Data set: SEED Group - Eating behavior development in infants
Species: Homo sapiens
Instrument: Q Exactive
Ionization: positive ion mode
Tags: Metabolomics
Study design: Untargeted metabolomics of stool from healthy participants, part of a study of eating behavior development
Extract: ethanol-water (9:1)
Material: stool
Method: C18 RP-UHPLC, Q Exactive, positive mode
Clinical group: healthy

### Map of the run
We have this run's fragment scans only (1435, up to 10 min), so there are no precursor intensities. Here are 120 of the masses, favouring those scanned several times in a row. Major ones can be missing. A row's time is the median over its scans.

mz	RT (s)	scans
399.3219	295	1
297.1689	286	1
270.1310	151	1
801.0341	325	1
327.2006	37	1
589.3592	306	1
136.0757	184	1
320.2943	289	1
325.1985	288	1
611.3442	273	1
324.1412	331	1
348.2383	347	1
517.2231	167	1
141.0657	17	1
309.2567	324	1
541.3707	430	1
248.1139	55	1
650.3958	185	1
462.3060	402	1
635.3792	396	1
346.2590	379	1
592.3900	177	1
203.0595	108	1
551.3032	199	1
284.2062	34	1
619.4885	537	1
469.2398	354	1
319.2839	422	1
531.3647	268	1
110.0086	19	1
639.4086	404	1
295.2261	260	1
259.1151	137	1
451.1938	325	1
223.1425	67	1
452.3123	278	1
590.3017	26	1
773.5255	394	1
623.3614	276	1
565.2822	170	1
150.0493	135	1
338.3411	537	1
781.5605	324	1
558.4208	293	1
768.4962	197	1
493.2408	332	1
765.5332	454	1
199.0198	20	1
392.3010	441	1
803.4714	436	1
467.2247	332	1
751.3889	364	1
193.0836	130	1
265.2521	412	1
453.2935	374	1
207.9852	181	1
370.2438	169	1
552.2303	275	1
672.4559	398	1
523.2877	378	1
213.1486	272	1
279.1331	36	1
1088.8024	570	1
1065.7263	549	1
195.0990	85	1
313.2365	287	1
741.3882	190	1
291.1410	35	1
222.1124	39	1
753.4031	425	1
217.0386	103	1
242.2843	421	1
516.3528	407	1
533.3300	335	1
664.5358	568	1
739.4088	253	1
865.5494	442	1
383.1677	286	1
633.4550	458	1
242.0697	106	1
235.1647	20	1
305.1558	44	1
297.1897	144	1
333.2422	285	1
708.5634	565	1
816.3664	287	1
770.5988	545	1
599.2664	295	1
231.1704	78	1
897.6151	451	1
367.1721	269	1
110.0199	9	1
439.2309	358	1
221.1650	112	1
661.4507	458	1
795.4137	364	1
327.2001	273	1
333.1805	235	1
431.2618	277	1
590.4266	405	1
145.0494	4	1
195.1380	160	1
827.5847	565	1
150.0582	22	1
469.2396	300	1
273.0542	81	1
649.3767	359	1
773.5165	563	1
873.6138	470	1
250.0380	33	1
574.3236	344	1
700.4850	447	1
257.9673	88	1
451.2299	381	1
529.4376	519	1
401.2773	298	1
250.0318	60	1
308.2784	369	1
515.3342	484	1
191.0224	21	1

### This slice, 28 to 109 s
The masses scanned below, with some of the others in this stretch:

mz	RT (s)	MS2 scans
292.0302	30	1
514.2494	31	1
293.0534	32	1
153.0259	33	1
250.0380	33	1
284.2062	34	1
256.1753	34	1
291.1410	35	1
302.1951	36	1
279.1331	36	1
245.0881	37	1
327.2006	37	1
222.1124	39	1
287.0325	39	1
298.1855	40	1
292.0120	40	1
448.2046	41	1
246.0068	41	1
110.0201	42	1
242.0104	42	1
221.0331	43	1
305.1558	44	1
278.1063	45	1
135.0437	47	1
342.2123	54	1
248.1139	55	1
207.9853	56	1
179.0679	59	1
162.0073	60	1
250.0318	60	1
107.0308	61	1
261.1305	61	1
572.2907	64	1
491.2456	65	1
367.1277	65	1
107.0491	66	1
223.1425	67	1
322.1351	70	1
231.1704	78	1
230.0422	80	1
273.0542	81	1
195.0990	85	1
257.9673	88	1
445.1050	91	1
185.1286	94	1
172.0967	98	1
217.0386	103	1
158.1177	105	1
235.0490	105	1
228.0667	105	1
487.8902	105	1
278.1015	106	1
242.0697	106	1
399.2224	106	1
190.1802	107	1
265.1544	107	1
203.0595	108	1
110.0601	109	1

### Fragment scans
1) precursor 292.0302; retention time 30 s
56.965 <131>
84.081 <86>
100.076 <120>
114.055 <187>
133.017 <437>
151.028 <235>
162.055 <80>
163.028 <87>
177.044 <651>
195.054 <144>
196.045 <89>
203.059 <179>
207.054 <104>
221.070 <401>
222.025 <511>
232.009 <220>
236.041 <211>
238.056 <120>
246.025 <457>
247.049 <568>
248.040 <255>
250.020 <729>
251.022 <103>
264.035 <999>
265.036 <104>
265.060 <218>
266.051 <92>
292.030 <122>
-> Precursor loses CO to 264.035, C2H2O to 250.020, CO2 to 248.040, CH2O2 to 246.025. Small ions: 84.081 C5H10N+.

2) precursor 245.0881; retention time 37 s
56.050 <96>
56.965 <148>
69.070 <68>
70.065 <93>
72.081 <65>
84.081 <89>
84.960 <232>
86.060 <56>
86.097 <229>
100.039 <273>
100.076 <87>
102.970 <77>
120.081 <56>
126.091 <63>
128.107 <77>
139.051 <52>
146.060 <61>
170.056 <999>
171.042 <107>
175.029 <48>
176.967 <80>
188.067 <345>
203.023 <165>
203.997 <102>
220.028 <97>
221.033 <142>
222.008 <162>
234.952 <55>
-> Tentative composition C8H13N4O5+.
Peak assignments: m/z 188.067 C6H10N3O4+ (loss of C2H3NO); m/z 170.056 C6H8N3O3+ (loss of C2H5NO2); m/z 126.091 C7H12NO+; m/z 100.076 C5H10NO+; m/z 100.039 C4H6NO2+; m/z 86.097 C5H12N+; m/z 86.060 C4H8NO+; m/z 84.081 C5H10N+; m/z 72.081 C4H10N+; m/z 70.065 C4H8N+; m/z 69.070 C5H9+; m/z 56.050 C3H6N+

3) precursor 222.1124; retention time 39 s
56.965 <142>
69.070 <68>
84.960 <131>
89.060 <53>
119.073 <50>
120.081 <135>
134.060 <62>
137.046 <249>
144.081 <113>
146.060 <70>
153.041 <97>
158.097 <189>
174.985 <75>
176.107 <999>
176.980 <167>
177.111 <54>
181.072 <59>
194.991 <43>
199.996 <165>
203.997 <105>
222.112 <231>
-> C12H16NO3+; most likely C12H15NO3 as [M+H]+. No structure assigned.
Peak assignments: m/z 222.112 C12H16NO3+ (precursor); m/z 176.107 C11H14NO+ (loss of CH2O2); m/z 158.097 C11H12N+ (loss of CH2O2 + H2O); m/z 146.060 C9H8NO+ (loss of C3H8O2); m/z 144.081 C10H10N+ (loss of C2H6O3); m/z 134.060 C8H8NO+ (loss of C4H8O2); m/z 120.081 C8H10N+; m/z 69.070 C5H9+

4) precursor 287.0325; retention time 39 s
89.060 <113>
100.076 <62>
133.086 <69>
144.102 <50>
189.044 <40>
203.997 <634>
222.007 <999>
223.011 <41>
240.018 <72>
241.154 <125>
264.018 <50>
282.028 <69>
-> Candidate ion formulas, none certain: C10H11N2O6S+ 0.15. Small ions: 89.060 C4H9O2+.

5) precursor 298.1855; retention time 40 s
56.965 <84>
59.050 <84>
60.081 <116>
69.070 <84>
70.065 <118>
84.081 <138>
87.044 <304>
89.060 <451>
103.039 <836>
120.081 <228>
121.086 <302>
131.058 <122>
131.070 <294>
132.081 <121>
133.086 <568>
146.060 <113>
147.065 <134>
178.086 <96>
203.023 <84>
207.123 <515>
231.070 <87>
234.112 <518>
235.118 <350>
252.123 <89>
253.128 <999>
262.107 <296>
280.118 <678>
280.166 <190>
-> The ion is C12H28NO7+. This scan alone may not settle the call.
Peak assignments: m/z 253.128 C10H21O7+ (loss of C2H7N); m/z 235.118 C10H19O6+; m/z 207.123 C9H19O5+ (loss of C3H9NO2); m/z 147.065 C6H11O4+; m/z 131.070 C6H11O3+; m/z 121.086 C5H13O3+; m/z 103.039 C4H7O3+; m/z 89.060 C4H9O2+; m/z 87.044 C4H7O2+; m/z 69.070 C5H9+; m/z 59.050 C3H7O+

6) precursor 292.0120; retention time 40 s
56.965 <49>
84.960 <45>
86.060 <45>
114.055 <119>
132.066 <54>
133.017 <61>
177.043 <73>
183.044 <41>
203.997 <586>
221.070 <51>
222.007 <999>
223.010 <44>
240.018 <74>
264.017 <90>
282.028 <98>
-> Reads as metal adduct ion.

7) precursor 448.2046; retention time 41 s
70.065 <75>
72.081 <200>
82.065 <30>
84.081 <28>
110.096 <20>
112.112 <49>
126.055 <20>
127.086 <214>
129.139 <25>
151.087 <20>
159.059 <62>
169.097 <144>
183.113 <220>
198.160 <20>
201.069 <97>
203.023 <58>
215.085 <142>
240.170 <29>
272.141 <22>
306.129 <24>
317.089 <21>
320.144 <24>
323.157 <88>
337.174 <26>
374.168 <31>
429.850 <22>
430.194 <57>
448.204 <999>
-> Candidate ion formulas, none certain: C26H30N3O2S+ 0.59. The first would be C26H29N3O2S as [M+H]+. Under C26H30N3O2S+: peaks explained: 430.194 C26H28N3OS+, 374.168 C23H24N3S+, 337.174 C21H25N2S+, 323.157 C20H23N2S+, 306.129 C23H16N+, 240.170 C12H22N3O2+, 198.160 C10H20N3O+, 183.113 C9H15N2O2+, 169.097 C8H13N2O2+, 159.059 C6H11N2OS+, 151.087 C8H11N2O+, 129.139 C7H17N2+, 127.086 C6H11N2O+, 126.055 C6H8NO2+, 112.112 C7H14N+, 110.096 C7H12N+, 84.081 C5H10N+, 82.065 C5H8N+, 72.081 C4H10N+, 70.065 C4H8N+. Precursor loses H2O to 430.194.

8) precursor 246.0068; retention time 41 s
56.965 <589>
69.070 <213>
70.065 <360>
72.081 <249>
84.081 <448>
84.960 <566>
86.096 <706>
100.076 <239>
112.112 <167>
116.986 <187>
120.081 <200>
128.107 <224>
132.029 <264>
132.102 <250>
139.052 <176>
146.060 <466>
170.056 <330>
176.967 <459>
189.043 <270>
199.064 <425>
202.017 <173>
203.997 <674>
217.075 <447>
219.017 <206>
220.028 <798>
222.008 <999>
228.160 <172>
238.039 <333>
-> Precursor loses C2H2O to 203.997, CO2 to 202.017.

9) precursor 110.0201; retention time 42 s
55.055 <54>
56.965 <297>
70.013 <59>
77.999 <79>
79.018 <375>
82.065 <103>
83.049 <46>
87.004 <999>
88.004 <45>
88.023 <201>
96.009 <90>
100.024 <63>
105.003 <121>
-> Reads as inorganic or metal-containing ion. This scan alone may not settle the call.

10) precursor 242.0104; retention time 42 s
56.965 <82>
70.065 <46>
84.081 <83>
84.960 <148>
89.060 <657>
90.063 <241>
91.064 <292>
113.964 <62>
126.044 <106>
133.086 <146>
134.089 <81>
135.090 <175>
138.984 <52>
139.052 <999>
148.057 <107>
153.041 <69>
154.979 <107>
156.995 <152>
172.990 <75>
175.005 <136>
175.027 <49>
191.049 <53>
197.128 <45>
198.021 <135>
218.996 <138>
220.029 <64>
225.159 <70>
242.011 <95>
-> Reads as iron adduct ion (FeC8H12NO4+).

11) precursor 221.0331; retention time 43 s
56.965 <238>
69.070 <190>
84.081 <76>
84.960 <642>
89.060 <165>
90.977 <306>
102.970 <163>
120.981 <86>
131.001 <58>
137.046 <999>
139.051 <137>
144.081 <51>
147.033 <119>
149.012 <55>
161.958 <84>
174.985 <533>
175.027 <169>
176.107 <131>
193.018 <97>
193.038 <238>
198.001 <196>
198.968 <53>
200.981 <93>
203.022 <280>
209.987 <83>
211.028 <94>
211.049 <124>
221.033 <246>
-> Reads as calcium adduct ion (CaC6H13O6+).

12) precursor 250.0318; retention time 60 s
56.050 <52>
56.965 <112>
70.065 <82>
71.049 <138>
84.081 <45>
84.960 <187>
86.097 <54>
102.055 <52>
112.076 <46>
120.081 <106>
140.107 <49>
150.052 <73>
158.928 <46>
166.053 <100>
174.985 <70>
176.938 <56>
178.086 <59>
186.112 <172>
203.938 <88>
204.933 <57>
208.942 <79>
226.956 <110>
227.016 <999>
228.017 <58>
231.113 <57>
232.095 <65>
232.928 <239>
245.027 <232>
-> Small ions: 71.049 C4H7O+, 56.050 C3H6N+.

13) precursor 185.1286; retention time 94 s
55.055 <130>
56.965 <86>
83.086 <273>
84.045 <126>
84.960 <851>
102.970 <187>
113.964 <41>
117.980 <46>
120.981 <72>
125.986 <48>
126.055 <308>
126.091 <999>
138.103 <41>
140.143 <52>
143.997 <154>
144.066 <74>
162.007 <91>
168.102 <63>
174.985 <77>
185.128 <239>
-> Tentative composition C9H17N2O2+. The call may need more than this one scan.
Peak assignments: m/z 185.128 C9H17N2O2+ (precursor); m/z 168.102 C9H14NO2+ (loss of NH3); m/z 126.091 C7H12NO+ (loss of C2H5NO); m/z 126.055 C6H8NO2+ (loss of C3H9N); m/z 84.045 C4H6NO+; m/z 83.086 C6H11+; m/z 55.055 C4H7+

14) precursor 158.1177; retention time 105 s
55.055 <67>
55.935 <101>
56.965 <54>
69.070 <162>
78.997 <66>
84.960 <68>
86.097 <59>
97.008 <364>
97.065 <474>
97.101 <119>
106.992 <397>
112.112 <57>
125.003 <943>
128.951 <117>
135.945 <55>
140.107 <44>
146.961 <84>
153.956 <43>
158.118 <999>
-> The ion is C8H16NO2+. This scan alone may not settle the call. Some main peaks are unassigned, so the spectrum may be mixed.

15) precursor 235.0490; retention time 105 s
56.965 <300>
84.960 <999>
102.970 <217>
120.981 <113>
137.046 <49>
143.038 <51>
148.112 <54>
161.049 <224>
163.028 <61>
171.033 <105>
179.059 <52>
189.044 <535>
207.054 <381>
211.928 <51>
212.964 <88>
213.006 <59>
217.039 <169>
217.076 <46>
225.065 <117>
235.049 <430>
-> Reads as calcium adduct ion (CaC7H15O6+).

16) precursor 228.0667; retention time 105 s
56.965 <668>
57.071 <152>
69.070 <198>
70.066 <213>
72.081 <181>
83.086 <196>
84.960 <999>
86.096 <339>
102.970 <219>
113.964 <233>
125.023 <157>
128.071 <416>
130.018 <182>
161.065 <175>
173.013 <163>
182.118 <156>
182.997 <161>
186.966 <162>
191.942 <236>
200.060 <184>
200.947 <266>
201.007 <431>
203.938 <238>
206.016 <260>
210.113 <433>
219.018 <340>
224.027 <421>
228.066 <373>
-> The ion is C8H15NNaO3S+. Another ion of the same compound would help confirm this.

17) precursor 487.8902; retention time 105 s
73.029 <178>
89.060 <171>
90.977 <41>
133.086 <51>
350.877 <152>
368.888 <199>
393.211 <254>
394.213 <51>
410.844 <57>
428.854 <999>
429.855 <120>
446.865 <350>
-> Reads as inorganic or metal-containing ion.

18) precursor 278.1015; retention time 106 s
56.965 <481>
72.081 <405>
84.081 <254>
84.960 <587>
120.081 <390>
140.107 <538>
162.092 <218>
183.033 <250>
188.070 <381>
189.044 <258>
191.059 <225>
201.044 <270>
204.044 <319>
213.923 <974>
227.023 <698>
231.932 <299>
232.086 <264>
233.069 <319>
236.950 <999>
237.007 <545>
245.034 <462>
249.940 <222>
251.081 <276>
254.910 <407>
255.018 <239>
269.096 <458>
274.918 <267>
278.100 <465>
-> Small ions: 140.107 C8H14NO+, 120.081 C8H10N+, 84.081 C5H10N+, 72.081 C4H10N+.

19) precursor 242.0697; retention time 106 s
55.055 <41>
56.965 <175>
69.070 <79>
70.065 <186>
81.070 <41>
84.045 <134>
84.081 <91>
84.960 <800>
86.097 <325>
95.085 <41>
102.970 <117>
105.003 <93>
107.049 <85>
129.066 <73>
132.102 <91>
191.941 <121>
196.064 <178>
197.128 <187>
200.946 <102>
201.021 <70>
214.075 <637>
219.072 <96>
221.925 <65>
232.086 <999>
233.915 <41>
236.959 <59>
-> Precursor loses CO to 214.075, CH2O2 to 196.064. Small ions: 132.102 C6H14NO2+, 129.066 C5H9N2O2+, 86.097 C5H12N+, 84.081 C5H10N+, 84.045 C4H6NO+, 70.065 C4H8N+, 69.070 C5H9+.

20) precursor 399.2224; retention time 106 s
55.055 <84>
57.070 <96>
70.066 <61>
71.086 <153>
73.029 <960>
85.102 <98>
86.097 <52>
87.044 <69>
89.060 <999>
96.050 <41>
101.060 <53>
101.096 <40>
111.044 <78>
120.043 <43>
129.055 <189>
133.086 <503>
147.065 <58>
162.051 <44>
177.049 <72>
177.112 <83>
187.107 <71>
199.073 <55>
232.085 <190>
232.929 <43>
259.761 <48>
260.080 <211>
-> C17H35O10+; most likely C17H34O10 as [M+H]+. No structure assigned.
Peak assignments: m/z 177.112 C8H17O4+; m/z 147.065 C6H11O4+; m/z 129.055 C6H9O3+; m/z 111.044 C6H7O2+; m/z 101.096 C6H13O+; m/z 101.060 C5H9O2+; m/z 89.060 C4H9O2+; m/z 87.044 C4H7O2+; m/z 85.102 C6H13+; m/z 73.029 C3H5O2+; m/z 71.086 C5H11+; m/z 57.070 C4H9+; m/z 55.055 C4H7+
Possible structures for C17H34O10 [M+H]+ (probability): 0.17 O=COCCOCCOCCOCCOCCOCCOCCOCCO (in silico); 0.15 O=C(O)CCOCCOCCOCCOCCOCCOCCOCCO; 0.68 something else

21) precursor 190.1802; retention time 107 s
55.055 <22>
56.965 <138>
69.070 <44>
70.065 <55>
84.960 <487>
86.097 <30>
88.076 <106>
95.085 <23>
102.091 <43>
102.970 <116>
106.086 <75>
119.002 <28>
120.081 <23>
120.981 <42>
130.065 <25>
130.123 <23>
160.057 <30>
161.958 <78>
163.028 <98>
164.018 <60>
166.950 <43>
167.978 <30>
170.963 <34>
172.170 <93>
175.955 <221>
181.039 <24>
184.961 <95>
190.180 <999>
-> Tentative composition C10H24NO2+.

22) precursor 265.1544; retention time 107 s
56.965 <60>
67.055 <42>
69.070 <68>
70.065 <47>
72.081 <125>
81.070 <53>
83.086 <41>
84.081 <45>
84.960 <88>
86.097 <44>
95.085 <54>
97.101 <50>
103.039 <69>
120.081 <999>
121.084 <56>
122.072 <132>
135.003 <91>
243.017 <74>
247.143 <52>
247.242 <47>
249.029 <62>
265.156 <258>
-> [M+H]+ of C14H20N2O3; probably Phenylalanylvaline, CC(C)C(NC(=O)C(N)Cc1ccccc1)C(=O)O or a near isomer.
Peak assignments: m/z 265.156 C14H21N2O3+ (precursor); m/z 247.143 C14H19N2O2+ (loss of H2O); m/z 120.081 C8H10N+; m/z 103.039 C4H7O3+; m/z 97.101 C7H13+; m/z 95.085 C7H11+; m/z 86.097 C5H12N+; m/z 84.081 C5H10N+; m/z 83.086 C6H11+; m/z 81.070 C6H9+; m/z 72.081 C4H10N+; m/z 70.065 C4H8N+; m/z 69.070 C5H9+; m/z 67.055 C5H7+

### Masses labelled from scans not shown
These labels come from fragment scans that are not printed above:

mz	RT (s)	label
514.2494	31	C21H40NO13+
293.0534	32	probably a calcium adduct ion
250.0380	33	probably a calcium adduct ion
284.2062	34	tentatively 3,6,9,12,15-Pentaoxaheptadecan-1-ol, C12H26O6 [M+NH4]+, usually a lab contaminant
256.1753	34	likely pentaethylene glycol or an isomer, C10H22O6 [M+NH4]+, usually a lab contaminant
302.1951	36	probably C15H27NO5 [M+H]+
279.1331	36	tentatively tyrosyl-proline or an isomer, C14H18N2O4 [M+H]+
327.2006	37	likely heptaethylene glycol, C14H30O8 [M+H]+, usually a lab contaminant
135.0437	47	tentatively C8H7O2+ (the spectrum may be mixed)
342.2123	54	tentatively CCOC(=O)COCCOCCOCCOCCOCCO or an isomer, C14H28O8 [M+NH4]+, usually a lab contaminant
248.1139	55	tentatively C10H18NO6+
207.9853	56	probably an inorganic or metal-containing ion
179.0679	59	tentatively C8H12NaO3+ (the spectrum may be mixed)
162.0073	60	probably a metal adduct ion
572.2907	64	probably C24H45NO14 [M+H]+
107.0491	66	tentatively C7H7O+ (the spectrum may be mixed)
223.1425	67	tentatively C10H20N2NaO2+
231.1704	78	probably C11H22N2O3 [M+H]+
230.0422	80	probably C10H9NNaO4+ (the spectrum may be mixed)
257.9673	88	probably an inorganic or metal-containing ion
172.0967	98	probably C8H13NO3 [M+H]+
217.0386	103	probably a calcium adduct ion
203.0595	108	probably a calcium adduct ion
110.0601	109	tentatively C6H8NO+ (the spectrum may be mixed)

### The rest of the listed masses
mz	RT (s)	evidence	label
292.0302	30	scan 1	unlabelled
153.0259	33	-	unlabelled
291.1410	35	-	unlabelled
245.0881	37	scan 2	tentatively C8H13N4O5+
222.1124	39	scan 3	probably C12H15NO3 [M+H]+
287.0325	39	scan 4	unlabelled
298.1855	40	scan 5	probably C12H28NO7+
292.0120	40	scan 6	probably a metal adduct ion
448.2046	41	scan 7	unlabelled
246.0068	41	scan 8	unlabelled
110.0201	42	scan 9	probably an inorganic or metal-containing ion
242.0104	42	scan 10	probably an iron adduct ion
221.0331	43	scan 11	probably a calcium adduct ion
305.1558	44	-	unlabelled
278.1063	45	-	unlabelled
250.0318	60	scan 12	unlabelled
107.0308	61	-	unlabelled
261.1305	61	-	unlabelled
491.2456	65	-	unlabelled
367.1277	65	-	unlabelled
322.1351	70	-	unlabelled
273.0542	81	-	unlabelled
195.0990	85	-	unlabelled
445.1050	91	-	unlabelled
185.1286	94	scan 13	tentatively C9H17N2O2+
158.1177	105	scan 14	probably C8H16NO2+ (the spectrum may be mixed)
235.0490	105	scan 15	probably a calcium adduct ion
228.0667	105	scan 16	probably C8H15NNaO3S+
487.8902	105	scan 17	probably an inorganic or metal-containing ion
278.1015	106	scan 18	unlabelled
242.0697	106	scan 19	unlabelled
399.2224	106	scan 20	probably C17H34O10 [M+H]+
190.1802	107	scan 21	tentatively C10H24NO2+
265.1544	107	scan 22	likely Phenylalanylvaline or an isomer, C14H20N2O3 [M+H]+